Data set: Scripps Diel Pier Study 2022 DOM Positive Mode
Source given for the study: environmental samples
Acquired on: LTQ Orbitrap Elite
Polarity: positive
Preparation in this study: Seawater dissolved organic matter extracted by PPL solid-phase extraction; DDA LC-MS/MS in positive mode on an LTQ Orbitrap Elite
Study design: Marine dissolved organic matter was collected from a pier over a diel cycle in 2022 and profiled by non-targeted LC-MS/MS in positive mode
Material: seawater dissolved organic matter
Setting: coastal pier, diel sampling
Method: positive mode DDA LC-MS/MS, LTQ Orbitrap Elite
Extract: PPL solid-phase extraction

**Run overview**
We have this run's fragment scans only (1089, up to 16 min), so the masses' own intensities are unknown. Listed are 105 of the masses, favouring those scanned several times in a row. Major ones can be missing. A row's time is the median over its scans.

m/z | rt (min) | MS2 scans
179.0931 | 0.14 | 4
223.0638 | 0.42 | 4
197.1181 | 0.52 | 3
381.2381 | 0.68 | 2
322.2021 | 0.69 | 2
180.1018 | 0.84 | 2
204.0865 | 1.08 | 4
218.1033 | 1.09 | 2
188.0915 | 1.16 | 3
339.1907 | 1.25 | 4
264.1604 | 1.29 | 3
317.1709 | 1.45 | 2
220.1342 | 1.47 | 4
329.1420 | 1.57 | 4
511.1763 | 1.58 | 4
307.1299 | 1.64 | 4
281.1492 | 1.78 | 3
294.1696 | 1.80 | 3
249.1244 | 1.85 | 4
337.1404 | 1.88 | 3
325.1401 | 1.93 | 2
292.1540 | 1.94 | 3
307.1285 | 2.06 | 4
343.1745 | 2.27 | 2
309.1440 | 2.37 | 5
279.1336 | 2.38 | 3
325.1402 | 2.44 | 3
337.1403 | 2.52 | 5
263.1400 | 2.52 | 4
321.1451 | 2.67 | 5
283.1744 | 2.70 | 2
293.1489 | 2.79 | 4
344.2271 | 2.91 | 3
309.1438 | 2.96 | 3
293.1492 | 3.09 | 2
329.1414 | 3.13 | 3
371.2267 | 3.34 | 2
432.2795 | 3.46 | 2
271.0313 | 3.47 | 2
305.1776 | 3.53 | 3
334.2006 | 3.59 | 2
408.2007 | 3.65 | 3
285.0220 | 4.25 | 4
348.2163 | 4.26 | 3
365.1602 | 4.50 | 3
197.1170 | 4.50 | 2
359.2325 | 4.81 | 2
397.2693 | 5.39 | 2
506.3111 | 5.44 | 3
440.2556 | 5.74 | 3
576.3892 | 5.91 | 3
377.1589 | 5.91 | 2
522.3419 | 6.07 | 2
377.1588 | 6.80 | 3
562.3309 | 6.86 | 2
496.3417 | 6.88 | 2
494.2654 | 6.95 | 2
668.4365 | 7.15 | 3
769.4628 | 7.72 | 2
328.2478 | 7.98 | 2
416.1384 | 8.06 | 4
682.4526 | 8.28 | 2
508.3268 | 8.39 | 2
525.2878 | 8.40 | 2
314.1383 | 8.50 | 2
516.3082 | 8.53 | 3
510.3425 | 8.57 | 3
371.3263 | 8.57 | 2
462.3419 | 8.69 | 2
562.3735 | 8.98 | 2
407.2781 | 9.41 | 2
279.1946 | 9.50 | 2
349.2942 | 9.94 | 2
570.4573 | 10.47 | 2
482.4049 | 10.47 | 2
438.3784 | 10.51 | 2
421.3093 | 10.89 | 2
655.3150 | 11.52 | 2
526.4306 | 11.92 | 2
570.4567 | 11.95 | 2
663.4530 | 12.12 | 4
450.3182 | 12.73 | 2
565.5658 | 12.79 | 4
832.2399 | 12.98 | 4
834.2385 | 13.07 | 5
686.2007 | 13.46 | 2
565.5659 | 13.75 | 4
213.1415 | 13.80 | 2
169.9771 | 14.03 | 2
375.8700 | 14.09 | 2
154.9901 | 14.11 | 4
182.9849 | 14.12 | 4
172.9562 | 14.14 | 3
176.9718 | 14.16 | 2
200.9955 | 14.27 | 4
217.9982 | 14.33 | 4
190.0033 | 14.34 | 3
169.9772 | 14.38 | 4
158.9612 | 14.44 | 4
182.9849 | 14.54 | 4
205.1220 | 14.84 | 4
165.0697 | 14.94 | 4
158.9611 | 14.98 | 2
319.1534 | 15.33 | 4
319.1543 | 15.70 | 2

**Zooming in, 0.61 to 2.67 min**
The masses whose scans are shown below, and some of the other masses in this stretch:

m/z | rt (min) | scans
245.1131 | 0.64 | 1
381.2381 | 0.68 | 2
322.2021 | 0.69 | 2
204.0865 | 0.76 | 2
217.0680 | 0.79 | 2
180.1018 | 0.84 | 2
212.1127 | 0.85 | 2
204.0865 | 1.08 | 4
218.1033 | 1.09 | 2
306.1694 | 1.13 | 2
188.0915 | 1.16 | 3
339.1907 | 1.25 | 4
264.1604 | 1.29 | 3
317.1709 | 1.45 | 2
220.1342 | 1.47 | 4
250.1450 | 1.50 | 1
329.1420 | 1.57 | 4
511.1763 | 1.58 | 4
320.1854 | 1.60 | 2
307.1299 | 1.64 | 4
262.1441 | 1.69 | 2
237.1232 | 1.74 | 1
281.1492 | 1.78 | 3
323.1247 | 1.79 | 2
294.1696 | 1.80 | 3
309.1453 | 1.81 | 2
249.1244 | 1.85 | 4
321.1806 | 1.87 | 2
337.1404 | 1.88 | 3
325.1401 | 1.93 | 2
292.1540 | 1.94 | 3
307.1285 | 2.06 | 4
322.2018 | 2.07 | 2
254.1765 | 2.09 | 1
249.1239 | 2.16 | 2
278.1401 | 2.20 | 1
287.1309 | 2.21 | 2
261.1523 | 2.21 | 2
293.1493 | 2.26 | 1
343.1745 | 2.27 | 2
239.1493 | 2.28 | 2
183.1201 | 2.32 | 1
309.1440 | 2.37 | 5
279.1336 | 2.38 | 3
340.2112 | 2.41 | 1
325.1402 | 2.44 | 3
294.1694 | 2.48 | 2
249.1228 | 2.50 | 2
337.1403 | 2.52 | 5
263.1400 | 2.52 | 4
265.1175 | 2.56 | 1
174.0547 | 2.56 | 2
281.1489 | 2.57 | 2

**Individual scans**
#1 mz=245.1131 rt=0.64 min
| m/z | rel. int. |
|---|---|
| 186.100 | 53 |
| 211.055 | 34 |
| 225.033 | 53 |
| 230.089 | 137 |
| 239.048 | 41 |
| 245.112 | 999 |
Likely palythine, COC1C(=N)CC(O)(CO)CC1=NCC(=O)O (C10H16N2O5, [M+H]+). A better scan would help confirm this.
Possible structures for C10H16N2O5 [M+H]+ (probability): 0.86 palythine, COC1C(=N)CC(O)(CO)CC1=NCC(=O)O; 0.14 something else
Peak formulas, by exact mass: 230.089: C9H14N2O5+•; 245.112: C10H17N2O5+ (precursor)

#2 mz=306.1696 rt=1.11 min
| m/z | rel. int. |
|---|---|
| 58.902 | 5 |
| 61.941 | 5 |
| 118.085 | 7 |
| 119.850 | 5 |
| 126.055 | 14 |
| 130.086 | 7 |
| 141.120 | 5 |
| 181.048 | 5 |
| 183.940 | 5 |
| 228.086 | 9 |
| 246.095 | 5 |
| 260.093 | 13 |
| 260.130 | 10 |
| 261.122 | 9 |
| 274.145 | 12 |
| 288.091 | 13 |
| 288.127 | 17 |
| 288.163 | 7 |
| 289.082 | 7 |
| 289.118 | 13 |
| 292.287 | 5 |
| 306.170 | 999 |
Ion formula probably C17H24NO4+.

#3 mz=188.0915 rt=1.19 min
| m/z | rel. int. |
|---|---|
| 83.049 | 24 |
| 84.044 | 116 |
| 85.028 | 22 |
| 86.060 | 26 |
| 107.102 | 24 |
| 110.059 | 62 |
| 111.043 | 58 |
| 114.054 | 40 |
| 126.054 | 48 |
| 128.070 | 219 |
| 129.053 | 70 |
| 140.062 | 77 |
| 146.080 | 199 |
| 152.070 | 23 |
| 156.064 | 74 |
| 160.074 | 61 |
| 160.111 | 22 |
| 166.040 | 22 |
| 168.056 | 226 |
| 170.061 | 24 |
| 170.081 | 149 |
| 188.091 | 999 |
Ion formula C8H14NO4+; adduct and structure open.
Peak formulas, by exact mass: 83.049: C5H7O+; 84.044: C4H6NO+; 85.028: C4H5O2+; 86.060: C4H8NO+; 110.059: C6H8NO+ loss of C2H6O3; 111.043: C6H7O2+ loss of C2H7NO2; 114.054: C5H8NO2+ loss of C3H6O2; 126.054: C6H8NO2+ loss of C2H6O2; 128.070: C6H10NO2+ loss of C2H4O2; 129.053: C6H9O3+ loss of C2H5NO; 146.080: C6H12NO3+ loss of C2H2O; 152.070: C8H10NO2+ loss of 2 H2O; 156.064: C7H10NO3+ loss of CH4O; 170.081: C8H12NO3+ loss of H2O; 188.091: C8H14NO4+ (precursor)

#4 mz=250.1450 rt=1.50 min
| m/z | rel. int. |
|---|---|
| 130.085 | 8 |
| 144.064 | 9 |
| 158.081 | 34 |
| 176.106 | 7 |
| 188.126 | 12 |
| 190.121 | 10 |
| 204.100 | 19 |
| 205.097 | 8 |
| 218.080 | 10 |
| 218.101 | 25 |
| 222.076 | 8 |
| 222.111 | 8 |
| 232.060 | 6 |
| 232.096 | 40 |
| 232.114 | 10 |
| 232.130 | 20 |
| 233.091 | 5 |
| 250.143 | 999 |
Ion formula probably C14H20NO3+.

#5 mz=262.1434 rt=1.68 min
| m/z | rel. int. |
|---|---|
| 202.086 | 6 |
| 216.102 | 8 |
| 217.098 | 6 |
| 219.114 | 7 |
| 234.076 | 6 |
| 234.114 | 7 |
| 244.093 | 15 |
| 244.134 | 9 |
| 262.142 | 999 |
Ion formula C15H20NO3+; adduct and structure open. A better scan would help confirm this.

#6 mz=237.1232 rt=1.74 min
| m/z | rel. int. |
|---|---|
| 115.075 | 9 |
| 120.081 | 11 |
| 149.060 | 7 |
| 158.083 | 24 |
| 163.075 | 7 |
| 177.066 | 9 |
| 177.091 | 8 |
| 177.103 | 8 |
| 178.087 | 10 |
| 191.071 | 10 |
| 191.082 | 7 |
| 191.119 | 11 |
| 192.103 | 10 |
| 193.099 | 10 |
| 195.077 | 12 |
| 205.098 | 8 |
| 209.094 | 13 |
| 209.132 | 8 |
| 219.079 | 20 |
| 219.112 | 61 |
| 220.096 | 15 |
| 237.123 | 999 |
Ion formula C12H17N2O3+; adduct and structure open.

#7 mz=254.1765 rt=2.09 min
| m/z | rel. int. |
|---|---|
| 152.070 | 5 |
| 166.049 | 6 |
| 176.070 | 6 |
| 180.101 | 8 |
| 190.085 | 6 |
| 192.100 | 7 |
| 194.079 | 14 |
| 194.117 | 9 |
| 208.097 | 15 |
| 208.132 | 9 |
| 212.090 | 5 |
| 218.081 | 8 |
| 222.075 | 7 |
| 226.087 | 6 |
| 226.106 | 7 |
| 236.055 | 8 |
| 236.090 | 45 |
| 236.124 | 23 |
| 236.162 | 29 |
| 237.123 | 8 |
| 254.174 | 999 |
No formula scored well. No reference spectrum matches.

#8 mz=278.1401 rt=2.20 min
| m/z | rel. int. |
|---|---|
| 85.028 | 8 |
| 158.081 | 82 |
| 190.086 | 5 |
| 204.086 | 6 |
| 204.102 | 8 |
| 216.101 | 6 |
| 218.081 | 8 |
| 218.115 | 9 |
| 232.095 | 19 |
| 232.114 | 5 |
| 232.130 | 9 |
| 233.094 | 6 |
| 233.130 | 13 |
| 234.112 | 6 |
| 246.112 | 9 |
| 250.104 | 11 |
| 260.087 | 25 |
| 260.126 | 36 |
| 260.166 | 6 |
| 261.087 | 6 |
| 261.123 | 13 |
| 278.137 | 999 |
Small ions: 158.081 C7H12NO3+, 85.028 C4H5O2+. No formula scored well. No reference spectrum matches.

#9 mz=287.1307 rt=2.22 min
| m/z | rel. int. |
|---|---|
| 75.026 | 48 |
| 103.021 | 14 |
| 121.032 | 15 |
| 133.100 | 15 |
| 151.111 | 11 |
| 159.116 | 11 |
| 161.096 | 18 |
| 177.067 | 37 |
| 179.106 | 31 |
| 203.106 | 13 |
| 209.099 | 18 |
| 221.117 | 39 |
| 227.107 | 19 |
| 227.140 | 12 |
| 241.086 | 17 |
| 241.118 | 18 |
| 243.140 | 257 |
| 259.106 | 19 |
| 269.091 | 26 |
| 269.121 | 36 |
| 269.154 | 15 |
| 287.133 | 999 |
Mass differences fit CO2 to 243.140. Candidate ion formulas, none certain: C14H23O4S+, score 0.84. If right, neutral C14H22O4S, [M+H]+. If C14H23O4S+: fragment formulas: 243.140 C13H23O2S+, 221.117 C13H17O3+, 209.099 C12H17OS+, 203.106 C13H15O2+, 179.106 C11H15O2+, 161.096 C11H13O+, 159.116 C12H15+, 151.111 C10H15O+, 133.100 C10H13+, 121.032 C4H9O2S+, 103.021 C4H7OS+, 75.026 C3H7S+. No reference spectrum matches.

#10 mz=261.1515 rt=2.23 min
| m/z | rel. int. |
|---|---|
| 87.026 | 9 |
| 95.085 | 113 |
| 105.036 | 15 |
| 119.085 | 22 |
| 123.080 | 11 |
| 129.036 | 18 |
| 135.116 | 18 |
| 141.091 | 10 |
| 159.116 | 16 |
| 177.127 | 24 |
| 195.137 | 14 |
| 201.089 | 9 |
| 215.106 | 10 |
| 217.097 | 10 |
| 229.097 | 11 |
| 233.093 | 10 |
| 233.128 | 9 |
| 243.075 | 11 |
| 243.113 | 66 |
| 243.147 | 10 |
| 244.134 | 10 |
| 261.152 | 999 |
Small ions: 141.091 C8H13O2+, 95.085 C7H11+. No formula scored well. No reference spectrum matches.

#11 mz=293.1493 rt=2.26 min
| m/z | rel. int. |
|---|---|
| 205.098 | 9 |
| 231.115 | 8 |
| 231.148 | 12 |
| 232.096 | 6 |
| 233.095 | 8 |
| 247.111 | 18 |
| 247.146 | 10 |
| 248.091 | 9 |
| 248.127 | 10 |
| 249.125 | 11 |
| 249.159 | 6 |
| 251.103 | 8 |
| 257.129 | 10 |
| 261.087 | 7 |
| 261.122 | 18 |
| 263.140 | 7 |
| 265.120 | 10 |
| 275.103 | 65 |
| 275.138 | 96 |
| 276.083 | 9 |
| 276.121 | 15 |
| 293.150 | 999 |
Mass differences fit NH3 to 276.121, H2O to 275.138, CH4O to 261.122. No formula scored well. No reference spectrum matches.

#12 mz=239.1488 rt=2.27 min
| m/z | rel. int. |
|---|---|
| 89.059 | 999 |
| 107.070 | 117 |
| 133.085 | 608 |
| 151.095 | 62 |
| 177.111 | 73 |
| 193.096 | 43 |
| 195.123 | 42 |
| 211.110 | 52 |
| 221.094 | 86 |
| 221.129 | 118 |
Likely pentaethylene glycol, OCCOCCOCCOCCOCCO (C10H22O6, [M+H]+). Likely class: Organooxygen compounds. A better scan would help confirm this.
Possible structures for C10H22O6 [M+H]+ (probability): 0.71 pentaethylene glycol, OCCOCCOCCOCCOCCO; 0.29 something else
Peak formulas, by exact mass: 89.059: C4H9O2+ (piece *CCOCCO); 107.070: C4H11O3+ (piece *OCCOCCO); 133.085: C6H13O3+ (piece *CCOCCOCCO); 151.095: C6H15O4+ (piece *OCCOCCOCCO); 177.111: C8H17O4+ (piece *CCOCCOCCOCCO)

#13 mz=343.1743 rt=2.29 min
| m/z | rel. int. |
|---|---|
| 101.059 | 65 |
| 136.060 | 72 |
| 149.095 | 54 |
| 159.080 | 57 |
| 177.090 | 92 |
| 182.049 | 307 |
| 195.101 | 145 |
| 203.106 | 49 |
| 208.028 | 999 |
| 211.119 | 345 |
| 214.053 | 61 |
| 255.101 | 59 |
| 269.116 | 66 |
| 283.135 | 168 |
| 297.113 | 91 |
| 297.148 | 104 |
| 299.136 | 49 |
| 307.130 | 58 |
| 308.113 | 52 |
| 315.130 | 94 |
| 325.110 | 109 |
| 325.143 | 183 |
Likely metal adduct ion.

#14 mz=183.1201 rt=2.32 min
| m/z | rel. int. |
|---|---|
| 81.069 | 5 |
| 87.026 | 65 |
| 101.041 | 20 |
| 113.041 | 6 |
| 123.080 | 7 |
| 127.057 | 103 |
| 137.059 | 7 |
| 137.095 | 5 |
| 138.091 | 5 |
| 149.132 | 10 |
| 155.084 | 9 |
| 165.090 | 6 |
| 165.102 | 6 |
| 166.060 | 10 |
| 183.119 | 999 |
Ion formula probably C11H19S+.
Peak formulas, by exact mass: 81.069: C6H9+; 87.026: C4H7S+ loss of C7H12; 101.041: C5H9S+ loss of C6H10; 113.041: C6H9S+ loss of C5H10; 127.057: C7H11S+ loss of C4H8; 149.132: C11H17+ loss of H2S; 183.119: C11H19S+ (precursor)

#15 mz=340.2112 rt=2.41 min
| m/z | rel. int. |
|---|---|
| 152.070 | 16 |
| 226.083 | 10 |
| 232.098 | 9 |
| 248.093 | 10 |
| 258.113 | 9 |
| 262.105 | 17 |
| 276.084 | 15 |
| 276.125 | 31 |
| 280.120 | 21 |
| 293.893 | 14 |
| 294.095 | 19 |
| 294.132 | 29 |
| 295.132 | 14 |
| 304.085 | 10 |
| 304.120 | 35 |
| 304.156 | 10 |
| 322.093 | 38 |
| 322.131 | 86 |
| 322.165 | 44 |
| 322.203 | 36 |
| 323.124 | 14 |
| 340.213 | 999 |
Small ions: 152.070 C8H10NO2+. No formula scored well. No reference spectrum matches.

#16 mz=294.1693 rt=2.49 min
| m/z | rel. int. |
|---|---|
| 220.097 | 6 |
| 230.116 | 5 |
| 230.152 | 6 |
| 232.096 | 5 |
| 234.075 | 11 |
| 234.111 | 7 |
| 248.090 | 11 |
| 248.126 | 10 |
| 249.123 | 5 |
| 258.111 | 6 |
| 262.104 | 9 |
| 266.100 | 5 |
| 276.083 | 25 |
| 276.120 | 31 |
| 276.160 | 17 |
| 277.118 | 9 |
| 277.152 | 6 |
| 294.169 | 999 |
Likely metal adduct ion. A better scan would help confirm this.

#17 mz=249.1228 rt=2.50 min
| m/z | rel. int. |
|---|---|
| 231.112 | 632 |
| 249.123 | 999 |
Likely formula C13H16N2O3 ([M+H]+, ion C13H17N2O3+).
Possible structures for C13H16N2O3 [M+H]+ (probability): 0.07 CC1=C(N2CC2)C(=O)C(CCO)=C(N2CC2)C1=O; 0.07 Cc1c(CO)c2c(n1C)C(=O)C=C(N(C)C)C2=O; 0.86 something else
Peak formulas, by exact mass: 231.112: C13H15N2O2+ loss of H2O; 249.123: C13H17N2O3+ (precursor)

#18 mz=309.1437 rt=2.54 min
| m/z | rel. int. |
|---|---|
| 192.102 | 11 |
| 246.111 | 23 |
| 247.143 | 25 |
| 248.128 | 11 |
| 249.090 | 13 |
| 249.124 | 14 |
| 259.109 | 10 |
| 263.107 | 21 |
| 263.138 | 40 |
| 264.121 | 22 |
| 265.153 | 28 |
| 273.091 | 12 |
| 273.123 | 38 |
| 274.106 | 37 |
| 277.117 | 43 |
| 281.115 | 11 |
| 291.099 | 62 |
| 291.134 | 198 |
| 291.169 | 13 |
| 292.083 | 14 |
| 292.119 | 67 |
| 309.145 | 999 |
Mass differences fit CH4O to 277.117, H2O + NH3 to 274.106, 2 H2O to 273.123, CH2O2 to 263.138. No formula scored well. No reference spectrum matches.

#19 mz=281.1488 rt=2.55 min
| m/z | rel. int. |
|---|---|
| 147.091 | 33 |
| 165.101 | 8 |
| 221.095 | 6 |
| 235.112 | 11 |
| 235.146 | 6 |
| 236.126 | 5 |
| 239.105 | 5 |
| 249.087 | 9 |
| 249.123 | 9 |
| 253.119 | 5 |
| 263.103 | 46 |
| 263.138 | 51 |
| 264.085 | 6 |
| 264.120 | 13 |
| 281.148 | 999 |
Ion formula probably C14H21N2O4+.

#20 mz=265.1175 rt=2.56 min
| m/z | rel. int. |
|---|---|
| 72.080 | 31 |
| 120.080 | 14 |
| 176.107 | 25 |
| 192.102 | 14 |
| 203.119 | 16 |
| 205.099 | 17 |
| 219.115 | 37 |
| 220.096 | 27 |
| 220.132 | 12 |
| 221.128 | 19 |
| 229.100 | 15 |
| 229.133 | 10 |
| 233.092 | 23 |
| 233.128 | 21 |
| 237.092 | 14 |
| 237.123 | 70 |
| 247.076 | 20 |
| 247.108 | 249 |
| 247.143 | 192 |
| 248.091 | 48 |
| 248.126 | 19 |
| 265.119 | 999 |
Ion formula C13H17N2O4+; adduct and structure open.

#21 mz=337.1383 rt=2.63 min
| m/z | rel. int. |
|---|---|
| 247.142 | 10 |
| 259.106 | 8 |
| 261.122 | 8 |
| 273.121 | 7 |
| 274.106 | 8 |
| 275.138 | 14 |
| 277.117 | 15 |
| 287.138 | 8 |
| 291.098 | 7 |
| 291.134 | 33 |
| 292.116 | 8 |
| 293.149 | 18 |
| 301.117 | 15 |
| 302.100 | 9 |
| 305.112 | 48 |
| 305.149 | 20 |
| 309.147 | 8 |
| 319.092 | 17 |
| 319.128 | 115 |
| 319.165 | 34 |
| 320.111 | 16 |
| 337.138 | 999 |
Ion formula probably C16H21N2O6+.
Peak formulas, by exact mass: 247.142: C14H19N2O2+ loss of C2H2O4; 261.122: C14H17N2O3+ loss of C2H4O3; 274.106: C15H16NO4+ loss of CH5NO2; 275.138: C15H19N2O3+ loss of CH2O3; 277.117: C14H17N2O4+ loss of C2H4O2; 291.134: C15H19N2O4+ loss of CH2O2; 292.116: C15H18NO5+ loss of CH3NO; 293.149: C15H21N2O4+ loss of CO2; 301.117: C16H17N2O4+ loss of 2 H2O; 305.112: C15H17N2O5+ loss of CH4O; 319.128: C16H19N2O5+ loss of H2O; 320.111: C16H18NO6+ loss of NH3; 337.138: C16H21N2O6+ (precursor)

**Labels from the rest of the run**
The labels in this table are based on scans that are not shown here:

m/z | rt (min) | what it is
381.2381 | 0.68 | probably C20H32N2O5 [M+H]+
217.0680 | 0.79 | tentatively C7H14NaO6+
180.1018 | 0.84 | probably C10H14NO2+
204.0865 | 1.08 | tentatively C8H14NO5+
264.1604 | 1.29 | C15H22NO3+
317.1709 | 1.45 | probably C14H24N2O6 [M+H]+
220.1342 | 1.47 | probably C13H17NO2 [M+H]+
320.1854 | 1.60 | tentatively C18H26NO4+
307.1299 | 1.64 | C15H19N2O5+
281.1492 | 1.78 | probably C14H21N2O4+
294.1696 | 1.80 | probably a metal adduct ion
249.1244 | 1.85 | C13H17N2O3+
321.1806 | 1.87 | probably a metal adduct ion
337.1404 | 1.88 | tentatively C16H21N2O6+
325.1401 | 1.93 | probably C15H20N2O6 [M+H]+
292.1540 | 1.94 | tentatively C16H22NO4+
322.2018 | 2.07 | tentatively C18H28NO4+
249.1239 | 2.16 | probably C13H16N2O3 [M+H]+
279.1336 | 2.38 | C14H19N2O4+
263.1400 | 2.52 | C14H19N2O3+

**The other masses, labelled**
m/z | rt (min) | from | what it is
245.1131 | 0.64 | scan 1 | likely palythine, C10H16N2O5 [M+H]+
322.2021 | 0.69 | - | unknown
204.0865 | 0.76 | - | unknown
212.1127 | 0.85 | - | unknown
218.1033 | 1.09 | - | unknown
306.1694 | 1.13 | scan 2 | tentatively C17H24NO4+
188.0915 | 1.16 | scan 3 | C8H14NO4+
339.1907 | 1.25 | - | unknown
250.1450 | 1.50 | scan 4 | tentatively C14H20NO3+
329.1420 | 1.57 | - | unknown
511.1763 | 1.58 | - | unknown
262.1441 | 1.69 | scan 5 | probably C15H20NO3+
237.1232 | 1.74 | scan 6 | probably C12H17N2O3+
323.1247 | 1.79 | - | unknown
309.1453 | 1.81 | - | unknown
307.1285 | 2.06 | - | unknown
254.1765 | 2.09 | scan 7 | unknown
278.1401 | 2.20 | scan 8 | unknown
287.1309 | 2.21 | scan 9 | unknown
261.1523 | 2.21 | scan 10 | unknown
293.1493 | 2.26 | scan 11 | unknown
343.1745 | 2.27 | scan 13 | probably a metal adduct ion
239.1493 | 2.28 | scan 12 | likely pentaethylene glycol, C10H22O6 [M+H]+, usually a lab contaminant
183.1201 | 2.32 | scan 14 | tentatively C11H19S+
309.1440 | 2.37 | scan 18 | unknown
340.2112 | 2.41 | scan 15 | unknown
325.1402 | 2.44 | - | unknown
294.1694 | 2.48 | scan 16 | probably a metal adduct ion
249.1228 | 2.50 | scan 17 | probably C13H16N2O3 [M+H]+
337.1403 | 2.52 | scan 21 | tentatively C16H21N2O6+
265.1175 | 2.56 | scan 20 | probably C13H17N2O4+
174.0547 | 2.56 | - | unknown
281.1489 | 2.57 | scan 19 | tentatively C14H21N2O4+